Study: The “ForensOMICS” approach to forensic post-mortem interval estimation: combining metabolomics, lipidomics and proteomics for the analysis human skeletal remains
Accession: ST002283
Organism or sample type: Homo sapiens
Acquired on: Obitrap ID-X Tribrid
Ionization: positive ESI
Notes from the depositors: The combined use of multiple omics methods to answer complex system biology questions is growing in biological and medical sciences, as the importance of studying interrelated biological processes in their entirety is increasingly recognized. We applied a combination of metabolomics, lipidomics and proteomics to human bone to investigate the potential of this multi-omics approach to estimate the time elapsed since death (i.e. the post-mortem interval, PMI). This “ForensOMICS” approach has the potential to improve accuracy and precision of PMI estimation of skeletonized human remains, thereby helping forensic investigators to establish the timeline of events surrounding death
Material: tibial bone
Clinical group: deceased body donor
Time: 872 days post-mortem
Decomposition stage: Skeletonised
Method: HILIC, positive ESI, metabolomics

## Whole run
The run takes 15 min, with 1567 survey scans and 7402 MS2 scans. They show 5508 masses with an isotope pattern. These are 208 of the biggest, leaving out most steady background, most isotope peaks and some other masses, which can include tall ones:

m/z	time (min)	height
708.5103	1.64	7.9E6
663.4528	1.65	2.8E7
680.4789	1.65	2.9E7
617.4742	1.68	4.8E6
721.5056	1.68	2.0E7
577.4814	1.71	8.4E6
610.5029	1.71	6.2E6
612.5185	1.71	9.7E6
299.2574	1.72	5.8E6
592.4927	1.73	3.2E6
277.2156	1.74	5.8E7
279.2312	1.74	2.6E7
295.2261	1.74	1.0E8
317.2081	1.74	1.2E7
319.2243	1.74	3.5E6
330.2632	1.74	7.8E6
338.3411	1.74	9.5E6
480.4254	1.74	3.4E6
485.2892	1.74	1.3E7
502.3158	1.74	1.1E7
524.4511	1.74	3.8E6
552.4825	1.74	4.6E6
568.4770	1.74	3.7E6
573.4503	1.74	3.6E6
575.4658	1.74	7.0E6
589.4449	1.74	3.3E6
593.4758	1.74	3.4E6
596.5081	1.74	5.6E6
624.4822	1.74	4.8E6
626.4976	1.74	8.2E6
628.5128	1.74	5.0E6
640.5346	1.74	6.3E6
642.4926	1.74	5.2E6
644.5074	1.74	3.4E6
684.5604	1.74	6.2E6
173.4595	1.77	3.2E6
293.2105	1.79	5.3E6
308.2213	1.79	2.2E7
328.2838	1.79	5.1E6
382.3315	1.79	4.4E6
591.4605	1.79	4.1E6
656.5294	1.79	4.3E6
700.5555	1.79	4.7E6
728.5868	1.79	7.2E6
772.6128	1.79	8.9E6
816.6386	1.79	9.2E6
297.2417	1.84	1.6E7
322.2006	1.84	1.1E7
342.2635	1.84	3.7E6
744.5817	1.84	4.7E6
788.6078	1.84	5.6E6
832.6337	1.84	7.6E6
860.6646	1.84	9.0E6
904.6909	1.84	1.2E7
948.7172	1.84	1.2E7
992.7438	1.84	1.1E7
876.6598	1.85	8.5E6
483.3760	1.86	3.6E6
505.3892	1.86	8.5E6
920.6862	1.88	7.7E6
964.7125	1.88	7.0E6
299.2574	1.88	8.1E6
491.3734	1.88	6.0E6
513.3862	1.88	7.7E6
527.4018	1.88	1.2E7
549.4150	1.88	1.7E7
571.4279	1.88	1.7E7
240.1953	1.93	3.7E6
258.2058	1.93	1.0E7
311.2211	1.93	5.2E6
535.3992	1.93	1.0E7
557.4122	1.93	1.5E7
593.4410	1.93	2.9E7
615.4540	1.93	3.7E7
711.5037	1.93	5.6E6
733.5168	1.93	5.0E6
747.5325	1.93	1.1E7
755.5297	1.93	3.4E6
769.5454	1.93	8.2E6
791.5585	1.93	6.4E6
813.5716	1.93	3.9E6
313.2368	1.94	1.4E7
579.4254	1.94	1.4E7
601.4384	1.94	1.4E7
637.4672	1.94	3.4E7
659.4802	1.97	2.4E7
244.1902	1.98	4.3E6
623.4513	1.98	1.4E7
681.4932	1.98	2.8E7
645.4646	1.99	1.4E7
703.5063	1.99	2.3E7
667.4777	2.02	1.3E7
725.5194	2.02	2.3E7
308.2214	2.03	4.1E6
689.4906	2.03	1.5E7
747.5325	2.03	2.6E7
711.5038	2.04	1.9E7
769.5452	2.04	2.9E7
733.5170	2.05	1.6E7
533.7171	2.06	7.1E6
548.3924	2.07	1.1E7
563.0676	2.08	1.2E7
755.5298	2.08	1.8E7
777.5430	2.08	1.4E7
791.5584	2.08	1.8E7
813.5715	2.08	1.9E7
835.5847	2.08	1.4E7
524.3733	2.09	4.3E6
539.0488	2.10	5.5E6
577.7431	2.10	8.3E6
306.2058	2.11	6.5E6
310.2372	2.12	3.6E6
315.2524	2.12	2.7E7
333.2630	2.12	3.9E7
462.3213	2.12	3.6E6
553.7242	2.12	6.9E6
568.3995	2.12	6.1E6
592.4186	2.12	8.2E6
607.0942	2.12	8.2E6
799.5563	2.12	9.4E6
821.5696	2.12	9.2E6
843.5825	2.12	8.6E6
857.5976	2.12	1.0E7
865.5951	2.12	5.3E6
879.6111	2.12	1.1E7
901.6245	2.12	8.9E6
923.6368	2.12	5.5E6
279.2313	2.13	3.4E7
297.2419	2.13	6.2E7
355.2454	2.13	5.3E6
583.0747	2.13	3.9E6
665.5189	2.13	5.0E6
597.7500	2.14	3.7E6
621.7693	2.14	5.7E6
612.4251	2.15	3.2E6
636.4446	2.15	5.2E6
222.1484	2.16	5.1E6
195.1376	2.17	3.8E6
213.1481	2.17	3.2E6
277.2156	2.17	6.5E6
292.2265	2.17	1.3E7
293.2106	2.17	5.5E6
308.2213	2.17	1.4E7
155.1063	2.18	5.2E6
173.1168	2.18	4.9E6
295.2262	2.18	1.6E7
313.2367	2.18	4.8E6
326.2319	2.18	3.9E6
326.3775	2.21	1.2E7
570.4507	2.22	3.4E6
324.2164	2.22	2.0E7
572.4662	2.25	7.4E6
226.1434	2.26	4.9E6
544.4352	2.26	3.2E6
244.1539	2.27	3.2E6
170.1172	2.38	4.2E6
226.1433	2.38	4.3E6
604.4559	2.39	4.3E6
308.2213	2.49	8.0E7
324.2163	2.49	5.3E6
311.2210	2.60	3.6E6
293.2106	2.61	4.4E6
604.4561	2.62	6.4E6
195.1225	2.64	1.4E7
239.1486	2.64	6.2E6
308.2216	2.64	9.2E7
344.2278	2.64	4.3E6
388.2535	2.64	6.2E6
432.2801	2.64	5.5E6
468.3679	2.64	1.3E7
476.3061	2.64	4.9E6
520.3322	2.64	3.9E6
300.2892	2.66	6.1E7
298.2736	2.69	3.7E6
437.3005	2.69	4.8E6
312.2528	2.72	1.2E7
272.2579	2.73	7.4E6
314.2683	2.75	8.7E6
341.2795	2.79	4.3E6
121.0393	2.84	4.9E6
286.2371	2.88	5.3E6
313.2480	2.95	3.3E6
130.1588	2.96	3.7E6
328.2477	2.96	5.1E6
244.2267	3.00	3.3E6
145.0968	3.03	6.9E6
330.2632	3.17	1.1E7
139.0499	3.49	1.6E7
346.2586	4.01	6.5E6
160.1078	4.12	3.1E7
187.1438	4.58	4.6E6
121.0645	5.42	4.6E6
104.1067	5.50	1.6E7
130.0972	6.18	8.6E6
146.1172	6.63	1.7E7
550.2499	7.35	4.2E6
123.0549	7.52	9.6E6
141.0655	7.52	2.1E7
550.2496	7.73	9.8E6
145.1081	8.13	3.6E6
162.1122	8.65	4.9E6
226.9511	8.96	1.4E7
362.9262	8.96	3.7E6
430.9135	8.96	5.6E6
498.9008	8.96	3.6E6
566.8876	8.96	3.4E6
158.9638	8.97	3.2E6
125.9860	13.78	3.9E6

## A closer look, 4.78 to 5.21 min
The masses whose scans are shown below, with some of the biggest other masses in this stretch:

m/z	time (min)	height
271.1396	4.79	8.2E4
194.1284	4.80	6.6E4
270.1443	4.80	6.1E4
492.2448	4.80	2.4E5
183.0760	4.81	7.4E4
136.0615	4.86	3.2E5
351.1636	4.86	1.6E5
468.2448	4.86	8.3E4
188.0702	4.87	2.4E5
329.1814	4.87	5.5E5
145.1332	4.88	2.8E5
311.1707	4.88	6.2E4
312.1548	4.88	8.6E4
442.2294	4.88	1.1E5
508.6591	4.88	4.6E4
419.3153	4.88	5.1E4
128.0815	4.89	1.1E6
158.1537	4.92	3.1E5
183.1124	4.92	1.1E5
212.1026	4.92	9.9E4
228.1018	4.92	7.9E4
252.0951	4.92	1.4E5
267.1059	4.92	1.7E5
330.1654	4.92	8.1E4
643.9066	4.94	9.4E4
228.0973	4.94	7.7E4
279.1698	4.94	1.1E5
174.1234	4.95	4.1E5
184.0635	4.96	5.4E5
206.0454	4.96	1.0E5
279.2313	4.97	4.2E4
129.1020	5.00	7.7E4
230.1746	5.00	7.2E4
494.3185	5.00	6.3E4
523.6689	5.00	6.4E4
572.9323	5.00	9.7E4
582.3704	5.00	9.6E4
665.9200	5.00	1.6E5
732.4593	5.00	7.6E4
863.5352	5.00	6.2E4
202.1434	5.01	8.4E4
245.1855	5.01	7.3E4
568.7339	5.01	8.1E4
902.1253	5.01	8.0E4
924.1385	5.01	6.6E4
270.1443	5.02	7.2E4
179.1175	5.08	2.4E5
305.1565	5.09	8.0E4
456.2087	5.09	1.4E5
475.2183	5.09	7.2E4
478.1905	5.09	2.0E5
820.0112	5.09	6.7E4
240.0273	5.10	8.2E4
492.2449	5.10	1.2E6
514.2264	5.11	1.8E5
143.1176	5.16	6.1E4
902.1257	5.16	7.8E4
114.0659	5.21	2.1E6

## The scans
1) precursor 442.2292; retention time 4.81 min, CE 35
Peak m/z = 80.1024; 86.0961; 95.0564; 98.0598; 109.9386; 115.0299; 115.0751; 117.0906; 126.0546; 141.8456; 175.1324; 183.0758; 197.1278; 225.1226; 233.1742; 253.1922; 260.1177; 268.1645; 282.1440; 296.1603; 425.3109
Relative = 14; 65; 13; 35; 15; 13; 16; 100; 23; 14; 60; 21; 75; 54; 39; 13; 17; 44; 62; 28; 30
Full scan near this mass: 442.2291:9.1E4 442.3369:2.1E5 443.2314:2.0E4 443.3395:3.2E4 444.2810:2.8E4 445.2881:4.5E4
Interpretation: No annotation. The spectrum may be mixed.

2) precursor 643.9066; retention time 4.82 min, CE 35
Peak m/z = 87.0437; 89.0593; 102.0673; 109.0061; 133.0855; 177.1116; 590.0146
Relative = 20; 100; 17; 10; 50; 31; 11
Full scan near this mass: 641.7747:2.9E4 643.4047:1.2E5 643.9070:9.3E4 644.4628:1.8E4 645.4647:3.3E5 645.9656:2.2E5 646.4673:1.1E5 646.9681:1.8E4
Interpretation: No confident match or formula. The spectrum may be mixed.

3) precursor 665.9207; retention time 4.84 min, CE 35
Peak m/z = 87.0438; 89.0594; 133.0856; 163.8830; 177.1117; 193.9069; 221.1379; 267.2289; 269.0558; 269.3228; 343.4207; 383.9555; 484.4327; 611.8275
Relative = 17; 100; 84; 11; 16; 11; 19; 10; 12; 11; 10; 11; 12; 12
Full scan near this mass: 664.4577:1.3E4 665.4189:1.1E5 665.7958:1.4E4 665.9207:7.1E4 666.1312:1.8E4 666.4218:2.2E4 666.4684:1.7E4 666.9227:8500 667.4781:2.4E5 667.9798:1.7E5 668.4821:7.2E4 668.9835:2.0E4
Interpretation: Unassigned. The spectrum may be mixed.

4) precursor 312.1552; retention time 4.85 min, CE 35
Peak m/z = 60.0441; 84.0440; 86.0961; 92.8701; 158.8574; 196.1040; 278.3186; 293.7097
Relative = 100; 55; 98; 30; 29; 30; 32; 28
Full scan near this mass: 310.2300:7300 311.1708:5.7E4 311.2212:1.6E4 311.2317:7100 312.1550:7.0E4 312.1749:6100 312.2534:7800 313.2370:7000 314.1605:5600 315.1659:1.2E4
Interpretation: Tentative composition C14H22N3O5+. A better scan would help confirm this. Estimated probability 0.82.
Fragment ions:
  60.0441 C2H6NO+
  84.0440 C4H6NO+
  86.0961 C5H12N+

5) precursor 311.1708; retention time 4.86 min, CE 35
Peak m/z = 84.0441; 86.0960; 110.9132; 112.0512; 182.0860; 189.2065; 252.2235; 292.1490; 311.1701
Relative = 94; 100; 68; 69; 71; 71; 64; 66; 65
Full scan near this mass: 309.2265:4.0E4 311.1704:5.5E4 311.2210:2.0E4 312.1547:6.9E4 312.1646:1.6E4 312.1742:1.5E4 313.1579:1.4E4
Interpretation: The ion is C14H23N4O4+. A better scan would help confirm this. Some main peaks are unassigned, so the spectrum may be mixed.

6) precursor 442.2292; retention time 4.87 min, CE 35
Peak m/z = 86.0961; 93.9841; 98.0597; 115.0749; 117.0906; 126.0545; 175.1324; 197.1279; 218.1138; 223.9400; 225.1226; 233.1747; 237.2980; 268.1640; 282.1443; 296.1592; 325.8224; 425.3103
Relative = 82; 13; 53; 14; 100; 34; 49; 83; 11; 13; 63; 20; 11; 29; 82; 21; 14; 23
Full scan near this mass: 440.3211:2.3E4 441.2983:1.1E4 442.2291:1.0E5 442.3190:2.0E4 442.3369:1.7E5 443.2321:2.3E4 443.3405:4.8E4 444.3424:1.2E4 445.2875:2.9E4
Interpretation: Not annotated. The spectrum may be mixed.

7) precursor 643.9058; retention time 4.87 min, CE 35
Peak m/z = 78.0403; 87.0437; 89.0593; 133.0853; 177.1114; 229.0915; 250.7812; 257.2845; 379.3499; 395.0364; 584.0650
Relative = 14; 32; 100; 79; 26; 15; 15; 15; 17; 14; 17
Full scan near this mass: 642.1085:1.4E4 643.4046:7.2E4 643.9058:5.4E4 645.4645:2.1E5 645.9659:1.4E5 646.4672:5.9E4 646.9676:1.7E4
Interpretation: No annotation. The spectrum may be mixed.

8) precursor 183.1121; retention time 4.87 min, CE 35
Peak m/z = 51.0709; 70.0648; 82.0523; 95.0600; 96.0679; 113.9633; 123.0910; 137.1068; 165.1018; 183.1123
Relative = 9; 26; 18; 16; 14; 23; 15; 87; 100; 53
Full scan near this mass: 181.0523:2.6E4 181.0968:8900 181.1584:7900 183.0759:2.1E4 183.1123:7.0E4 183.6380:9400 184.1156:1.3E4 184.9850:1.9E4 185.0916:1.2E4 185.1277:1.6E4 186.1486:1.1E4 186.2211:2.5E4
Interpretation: C9H15N2O2+; most likely C9H14N2O2 as [M+H]+. No structure assigned. Estimated probability 0.97.
Candidates for C9H14N2O2 [M+H]+, with the chance of each:
  6-(1H-imidazol-5-yl)hexanoic acid, O=C(O)CCCCCc1cnc[nH]1 (17%)
  not listed (83%)
Fragment ions:
  70.0648 C4H8N+
  95.0600 C5H7N2+ (C4H8O2 lost)
  123.0910 C7H11N2+ (C2H4O2 lost)
  137.1068 C8H13N2+ (CH2O2 lost)
  165.1018 C9H13N2O+ (H2O lost)
  183.1123 precursor

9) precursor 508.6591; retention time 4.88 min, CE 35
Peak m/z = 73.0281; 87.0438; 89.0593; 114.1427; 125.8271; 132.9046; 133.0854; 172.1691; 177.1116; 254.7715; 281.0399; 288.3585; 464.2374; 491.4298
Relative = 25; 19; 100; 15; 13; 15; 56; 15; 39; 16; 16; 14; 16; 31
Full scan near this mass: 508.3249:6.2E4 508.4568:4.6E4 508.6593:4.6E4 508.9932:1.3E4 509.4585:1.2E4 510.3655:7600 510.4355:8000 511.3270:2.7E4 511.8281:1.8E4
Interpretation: Not annotated. The spectrum may be mixed.

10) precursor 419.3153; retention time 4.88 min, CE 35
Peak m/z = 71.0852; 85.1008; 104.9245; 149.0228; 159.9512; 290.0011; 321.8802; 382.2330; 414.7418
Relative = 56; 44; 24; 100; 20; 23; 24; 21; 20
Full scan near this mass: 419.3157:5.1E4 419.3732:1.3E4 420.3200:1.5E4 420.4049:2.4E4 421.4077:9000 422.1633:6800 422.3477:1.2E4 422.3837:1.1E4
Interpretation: C26H43O4+; most likely C26H42O4 as [M+H]+. No structure assigned. Estimated probability 0.72. Likely class: Benzene and substituted derivatives. A better scan would help confirm this.
Candidates for C26H42O4 [M+H]+, with the chance of each:
  Diisononyl phthalate, CC(C)CCCCCCOC(=O)c1ccccc1C(=O)OCCCCCCC(C)C (12%)
  Octyl decyl phthalate, CCCCCCCCCCOC(=O)c1ccccc1C(=O)OCCCCCCCC (3%)
  not listed (85%)
Fragment ions:
  71.0852 C5H11+
  85.1008 C6H13+
  149.0228 C8H5O3+

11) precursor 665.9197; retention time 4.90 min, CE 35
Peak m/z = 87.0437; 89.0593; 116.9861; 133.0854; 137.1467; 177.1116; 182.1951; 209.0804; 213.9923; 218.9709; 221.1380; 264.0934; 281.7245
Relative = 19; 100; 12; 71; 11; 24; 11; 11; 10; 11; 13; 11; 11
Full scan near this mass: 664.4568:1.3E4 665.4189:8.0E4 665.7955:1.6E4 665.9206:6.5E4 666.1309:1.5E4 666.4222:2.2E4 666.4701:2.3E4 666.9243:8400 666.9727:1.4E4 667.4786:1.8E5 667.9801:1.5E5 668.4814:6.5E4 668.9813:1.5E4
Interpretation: Not annotated. The spectrum may be mixed.

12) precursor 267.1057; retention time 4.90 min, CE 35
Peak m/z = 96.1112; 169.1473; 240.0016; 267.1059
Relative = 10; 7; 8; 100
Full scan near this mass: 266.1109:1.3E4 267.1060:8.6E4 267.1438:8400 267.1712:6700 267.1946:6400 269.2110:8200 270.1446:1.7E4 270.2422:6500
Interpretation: The ion is C9H16N4NaO4+. Another ion of the same compound would help confirm this.

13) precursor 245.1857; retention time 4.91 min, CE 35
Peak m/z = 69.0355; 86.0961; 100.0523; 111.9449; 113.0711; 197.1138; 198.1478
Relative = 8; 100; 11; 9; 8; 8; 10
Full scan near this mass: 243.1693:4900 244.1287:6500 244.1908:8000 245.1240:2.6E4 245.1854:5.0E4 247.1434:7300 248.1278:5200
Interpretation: Tentative composition C12H25N2O3+. Estimated probability 0.65.
Candidates for C12H24N2O3 [M+H]+, with the chance of each:
  H-Leu-Ile-OH, CCC(C)C(NC(=O)C(N)CC(C)C)C(=O)O (5%)
  Leucylleucine, CC(C)CC(N)C(=O)NC(CC(C)C)C(=O)O (5%)
  CCN(CC)CCC(=O)NC(C(=O)O)C(C)C (in silico) (4%)
  not listed (86%)
Fragment ions:
  86.0961 C5H12N+
  113.0711 C5H9N2O+
  198.1478 C11H20NO2+ (CH5NO lost)

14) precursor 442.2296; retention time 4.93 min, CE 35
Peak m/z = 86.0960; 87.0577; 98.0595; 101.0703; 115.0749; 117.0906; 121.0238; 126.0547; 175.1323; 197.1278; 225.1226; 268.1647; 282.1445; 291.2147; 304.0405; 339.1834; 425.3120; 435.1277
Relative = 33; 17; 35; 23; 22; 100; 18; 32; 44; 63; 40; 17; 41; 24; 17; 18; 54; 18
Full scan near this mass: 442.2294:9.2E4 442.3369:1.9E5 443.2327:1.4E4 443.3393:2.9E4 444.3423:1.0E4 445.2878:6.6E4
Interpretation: Not annotated. The spectrum may be mixed.

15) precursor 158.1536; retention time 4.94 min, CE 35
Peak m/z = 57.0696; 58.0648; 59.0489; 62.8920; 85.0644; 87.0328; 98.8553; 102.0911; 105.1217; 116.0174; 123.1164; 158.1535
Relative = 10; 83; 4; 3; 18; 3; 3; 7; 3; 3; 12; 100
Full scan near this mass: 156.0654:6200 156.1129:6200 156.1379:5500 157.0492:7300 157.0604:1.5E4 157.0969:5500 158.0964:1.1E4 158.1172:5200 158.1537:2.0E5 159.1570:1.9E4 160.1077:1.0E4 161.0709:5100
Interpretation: Likely 2,2,6,6-Tetramethyl-4-piperidinol, CC1(C)CC(O)CC(C)(C)N1 (C9H19NO, [M+H]+). Estimated probability 0.76.
Candidates for C9H19NO [M+H]+, with the chance of each:
  2,2,6,6-Tetramethyl-4-piperidinol, CC1(C)CC(O)CC(C)(C)N1 (76%)
  not listed (24%)
Fragment ions:
  57.0696 C4H9+
  58.0648 C3H8N+
  59.0489 C3H7O+ (C6H13N lost)
  85.0644 C5H9O+ (C4H11N lost)
  102.0911 C5H12NO+ (C4H8 lost)
  123.1164 C9H15+ (H2O + NH3 lost)
  158.1535 precursor

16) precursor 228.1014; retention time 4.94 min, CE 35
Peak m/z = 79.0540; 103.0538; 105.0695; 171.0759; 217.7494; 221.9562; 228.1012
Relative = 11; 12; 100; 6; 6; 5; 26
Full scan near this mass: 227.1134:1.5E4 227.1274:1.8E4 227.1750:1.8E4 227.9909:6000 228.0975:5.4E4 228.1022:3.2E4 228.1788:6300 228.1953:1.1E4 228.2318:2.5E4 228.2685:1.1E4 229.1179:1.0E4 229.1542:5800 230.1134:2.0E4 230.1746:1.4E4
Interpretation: The ion is C14H14NO2+. Estimated probability 0.99.
Fragment ions:
  79.0540 C6H7+
  103.0538 C8H7+
  105.0695 C8H9+
  228.1012 precursor

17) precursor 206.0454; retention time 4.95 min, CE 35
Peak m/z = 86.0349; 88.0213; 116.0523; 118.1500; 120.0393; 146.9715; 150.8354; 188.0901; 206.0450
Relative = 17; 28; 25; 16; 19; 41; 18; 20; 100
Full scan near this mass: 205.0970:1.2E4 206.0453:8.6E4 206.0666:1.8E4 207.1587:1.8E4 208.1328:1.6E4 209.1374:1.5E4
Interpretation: Likely choline sulfate, C[N+](C)(C)CCOS(=O)(=O)[O-] (C5H13NO4S, [M+Na]+). A better scan would help confirm this. Estimated probability 0.75.
Candidates for C5H13NO4S [M+Na]+, with the chance of each:
  choline sulfate, C[N+](C)(C)CCOS(=O)(=O)[O-] (75%)
  not listed (25%)
Fragment ions:
  88.0213 C3H6NS+
  146.9715 C2H4NaO4S+ (C3H9N lost)
  206.0450 precursor

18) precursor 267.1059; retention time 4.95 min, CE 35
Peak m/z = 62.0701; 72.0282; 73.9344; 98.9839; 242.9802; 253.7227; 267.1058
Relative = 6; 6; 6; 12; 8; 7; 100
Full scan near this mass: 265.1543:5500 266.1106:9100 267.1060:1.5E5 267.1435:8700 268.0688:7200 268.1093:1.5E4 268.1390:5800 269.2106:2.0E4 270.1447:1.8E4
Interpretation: The ion is C9H16N4NaO4+. Another ion of the same compound would help confirm this.

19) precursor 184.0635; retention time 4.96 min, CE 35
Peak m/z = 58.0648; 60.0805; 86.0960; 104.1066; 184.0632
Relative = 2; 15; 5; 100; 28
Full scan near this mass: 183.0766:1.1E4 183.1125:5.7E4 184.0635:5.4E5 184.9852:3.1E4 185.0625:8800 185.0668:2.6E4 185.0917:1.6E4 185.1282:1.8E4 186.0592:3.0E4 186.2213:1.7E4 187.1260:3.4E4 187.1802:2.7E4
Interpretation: Appears at about the same time as scan 17, and the two masses fit one molecule, C5H13NO4S, as [M+Na]+ there and [M+H]+ here. Likely choline sulfate, C[N+](C)(C)CCOS(=O)(=O)[O-] (C5H13NO4S, [M+H]+). Estimated probability 0.82.
Candidates for C5H13NO4S [M+H]+, with the chance of each:
  choline sulfate, C[N+](C)(C)CCOS(=O)(=O)[O-] (82%)
  not listed (18%)
Fragment ions:
  60.0805 C3H10N+ protonated trimethylamine
  86.0960 C5H12N+ (H2O4S lost)
  104.1066 C5H14NO+ choline
  184.0632 precursor

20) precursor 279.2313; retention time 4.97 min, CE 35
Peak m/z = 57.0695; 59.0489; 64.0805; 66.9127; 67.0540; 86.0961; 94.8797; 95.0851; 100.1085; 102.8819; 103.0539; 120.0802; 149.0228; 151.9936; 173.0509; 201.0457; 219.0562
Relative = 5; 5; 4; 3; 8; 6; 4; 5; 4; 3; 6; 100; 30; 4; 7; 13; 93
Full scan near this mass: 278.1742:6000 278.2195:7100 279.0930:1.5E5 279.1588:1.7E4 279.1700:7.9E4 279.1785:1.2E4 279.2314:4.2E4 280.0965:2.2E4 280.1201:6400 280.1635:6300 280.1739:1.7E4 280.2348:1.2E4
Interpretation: No confident match or formula. The spectrum may be mixed.

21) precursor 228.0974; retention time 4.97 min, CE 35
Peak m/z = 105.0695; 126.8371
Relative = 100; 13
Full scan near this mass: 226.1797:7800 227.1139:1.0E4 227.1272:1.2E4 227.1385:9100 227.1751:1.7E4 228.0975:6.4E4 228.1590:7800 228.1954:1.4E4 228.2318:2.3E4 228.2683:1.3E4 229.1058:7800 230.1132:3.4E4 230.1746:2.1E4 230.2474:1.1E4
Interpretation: Tentative composition C9H14N3O4+. A better scan would help confirm this. Estimated probability 0.86.
Fragment ions:
  105.0695 C8H9+

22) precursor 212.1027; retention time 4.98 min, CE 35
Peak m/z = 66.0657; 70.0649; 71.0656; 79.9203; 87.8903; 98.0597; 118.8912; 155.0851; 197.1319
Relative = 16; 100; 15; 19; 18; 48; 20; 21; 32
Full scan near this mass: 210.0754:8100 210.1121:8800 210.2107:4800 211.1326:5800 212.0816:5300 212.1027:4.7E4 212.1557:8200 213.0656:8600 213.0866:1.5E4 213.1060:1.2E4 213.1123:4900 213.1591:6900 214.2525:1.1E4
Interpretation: The ion is C9H14N3O3+. A better scan would help confirm this. Estimated probability 0.95.
Fragment ions:
  70.0649 C4H8N+
  98.0597 C5H8NO+

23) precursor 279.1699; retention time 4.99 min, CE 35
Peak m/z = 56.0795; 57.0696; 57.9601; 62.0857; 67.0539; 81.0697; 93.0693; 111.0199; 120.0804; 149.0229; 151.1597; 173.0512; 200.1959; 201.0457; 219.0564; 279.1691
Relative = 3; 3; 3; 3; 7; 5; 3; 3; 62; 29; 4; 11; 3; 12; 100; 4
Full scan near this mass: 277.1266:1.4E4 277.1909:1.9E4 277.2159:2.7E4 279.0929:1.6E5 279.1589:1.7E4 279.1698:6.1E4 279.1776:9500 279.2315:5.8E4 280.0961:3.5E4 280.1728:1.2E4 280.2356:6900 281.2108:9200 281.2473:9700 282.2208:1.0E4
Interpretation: Tentative composition C15H23N2O3+. The spectrum may be mixed.

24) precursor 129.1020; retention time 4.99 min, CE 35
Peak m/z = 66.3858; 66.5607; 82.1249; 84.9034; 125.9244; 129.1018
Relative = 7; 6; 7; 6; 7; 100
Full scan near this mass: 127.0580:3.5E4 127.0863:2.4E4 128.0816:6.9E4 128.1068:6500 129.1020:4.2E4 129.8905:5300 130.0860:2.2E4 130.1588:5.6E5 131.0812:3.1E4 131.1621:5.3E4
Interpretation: The ion is C6H13N2O+. A better scan would help confirm this.

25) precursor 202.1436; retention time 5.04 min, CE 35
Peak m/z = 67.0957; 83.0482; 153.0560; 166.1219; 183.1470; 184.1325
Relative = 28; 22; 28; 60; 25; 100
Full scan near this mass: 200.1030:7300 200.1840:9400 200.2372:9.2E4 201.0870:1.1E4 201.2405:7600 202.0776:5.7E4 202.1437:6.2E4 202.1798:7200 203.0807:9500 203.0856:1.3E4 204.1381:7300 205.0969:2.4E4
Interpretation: The ion is C10H20NO3+. Estimated probability 0.93.
Candidates for C10H19NO3 [M+H]+, with the chance of each:
  3-(hydroxymethyl)-5-methyl-octahydroindolizine-1,2-diol, CC1CCCC2C(O)C(O)C(CO)N12 (42%)
  6-ethyl-1,2,3,5,6,7,8,8a-octahydroindolizine-1,2,8-triol, CCC1CC(O)C2C(O)C(O)CN2C1 (15%)
  not listed (43%)
Fragment ions:
  83.0482 C5H7O+
  166.1219 C10H16NO+ (2 H2O lost)
  184.1325 C10H18NO2+ (H2O lost)

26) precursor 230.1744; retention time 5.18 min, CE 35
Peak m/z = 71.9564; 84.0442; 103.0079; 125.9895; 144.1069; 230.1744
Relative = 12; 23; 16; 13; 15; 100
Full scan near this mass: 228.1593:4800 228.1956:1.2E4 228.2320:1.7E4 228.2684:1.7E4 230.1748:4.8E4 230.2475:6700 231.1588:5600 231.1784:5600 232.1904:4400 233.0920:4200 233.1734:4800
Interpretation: The ion is C12H24NO3+.

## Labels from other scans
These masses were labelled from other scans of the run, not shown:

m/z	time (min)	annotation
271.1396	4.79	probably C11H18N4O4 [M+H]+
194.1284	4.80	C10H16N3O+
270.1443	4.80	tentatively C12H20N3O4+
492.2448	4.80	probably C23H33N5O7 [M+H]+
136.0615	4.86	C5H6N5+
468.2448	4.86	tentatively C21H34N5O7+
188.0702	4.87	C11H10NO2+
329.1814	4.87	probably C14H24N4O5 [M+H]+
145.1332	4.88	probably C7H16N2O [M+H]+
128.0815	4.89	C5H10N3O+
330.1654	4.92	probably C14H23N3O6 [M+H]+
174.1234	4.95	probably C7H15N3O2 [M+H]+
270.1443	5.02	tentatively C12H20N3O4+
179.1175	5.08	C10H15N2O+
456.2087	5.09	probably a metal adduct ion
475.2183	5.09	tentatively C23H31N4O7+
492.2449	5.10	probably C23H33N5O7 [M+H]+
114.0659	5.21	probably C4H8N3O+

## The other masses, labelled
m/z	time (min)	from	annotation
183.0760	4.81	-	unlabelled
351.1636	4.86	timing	probably [M+Na]+ of the molecule that gives 329.1814 (C14H24N4O5)
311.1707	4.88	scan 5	probably C14H23N4O4+ (the spectrum may be mixed)
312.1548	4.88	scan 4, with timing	probably [M+H-NH3]+ of the molecule that gives 329.1814 (C14H24N4O5)
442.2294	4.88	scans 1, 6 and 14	unlabelled
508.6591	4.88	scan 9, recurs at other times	unlabelled (perhaps background, or a peak's tail)
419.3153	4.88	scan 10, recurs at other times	probably C26H42O4 [M+H]+ (perhaps background, or a peak's tail)
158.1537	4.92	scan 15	likely 2,2,6,6-Tetramethyl-4-piperidinol, C9H19NO [M+H]+, usually a lab contaminant
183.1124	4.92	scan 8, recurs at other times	probably C9H14N2O2 [M+H]+ (perhaps background, or a peak's tail)
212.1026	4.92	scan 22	probably C9H14N3O3+
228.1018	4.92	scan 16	C14H14NO2+
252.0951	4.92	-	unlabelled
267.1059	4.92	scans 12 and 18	probably C9H16N4NaO4+
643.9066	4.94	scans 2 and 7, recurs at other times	unlabelled (perhaps background, or a peak's tail)
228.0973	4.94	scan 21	tentatively C9H14N3O4+
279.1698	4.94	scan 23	tentatively C15H23N2O3+ (the spectrum may be mixed)
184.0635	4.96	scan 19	likely choline sulfate, C5H13NO4S [M+H]+
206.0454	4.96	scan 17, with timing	probably [M+Na]+ of the molecule that gives 184.0635 (likely choline sulfate)
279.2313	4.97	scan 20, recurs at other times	unlabelled (perhaps background, or a peak's tail)
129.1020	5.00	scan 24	probably C6H13N2O+
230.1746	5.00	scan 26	probably C12H24NO3+
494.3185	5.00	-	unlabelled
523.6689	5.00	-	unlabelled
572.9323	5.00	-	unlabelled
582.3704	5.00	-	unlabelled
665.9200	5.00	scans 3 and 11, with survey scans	probably an isotope peak of 665.4183
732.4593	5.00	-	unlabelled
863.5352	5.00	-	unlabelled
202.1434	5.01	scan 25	C10H20NO3+
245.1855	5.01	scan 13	tentatively C12H25N2O3+
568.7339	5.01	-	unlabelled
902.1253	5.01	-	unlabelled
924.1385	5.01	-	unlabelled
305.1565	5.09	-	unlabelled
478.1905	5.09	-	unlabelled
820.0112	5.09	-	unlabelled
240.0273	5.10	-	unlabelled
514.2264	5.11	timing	probably [M+Na]+ of the molecule that gives 492.2449 (C23H33N5O7)
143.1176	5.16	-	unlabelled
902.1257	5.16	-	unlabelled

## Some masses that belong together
- At 4.87 min, 3 masses probably come from one molecule, C14H24N4O5: 329.1814 [M+H]+, 351.1636 [M+Na]+ and 312.1548 [M+H-NH3]+.
- At 4.96 min, 2 masses probably come from one molecule, likely choline sulfate (C5H13NO4S): 184.0635 [M+H]+ and 206.0454 [M+Na]+.
- At 5.10 min, 2 masses probably come from one molecule, C23H33N5O7: 492.2449 [M+H]+ and 514.2264 [M+Na]+.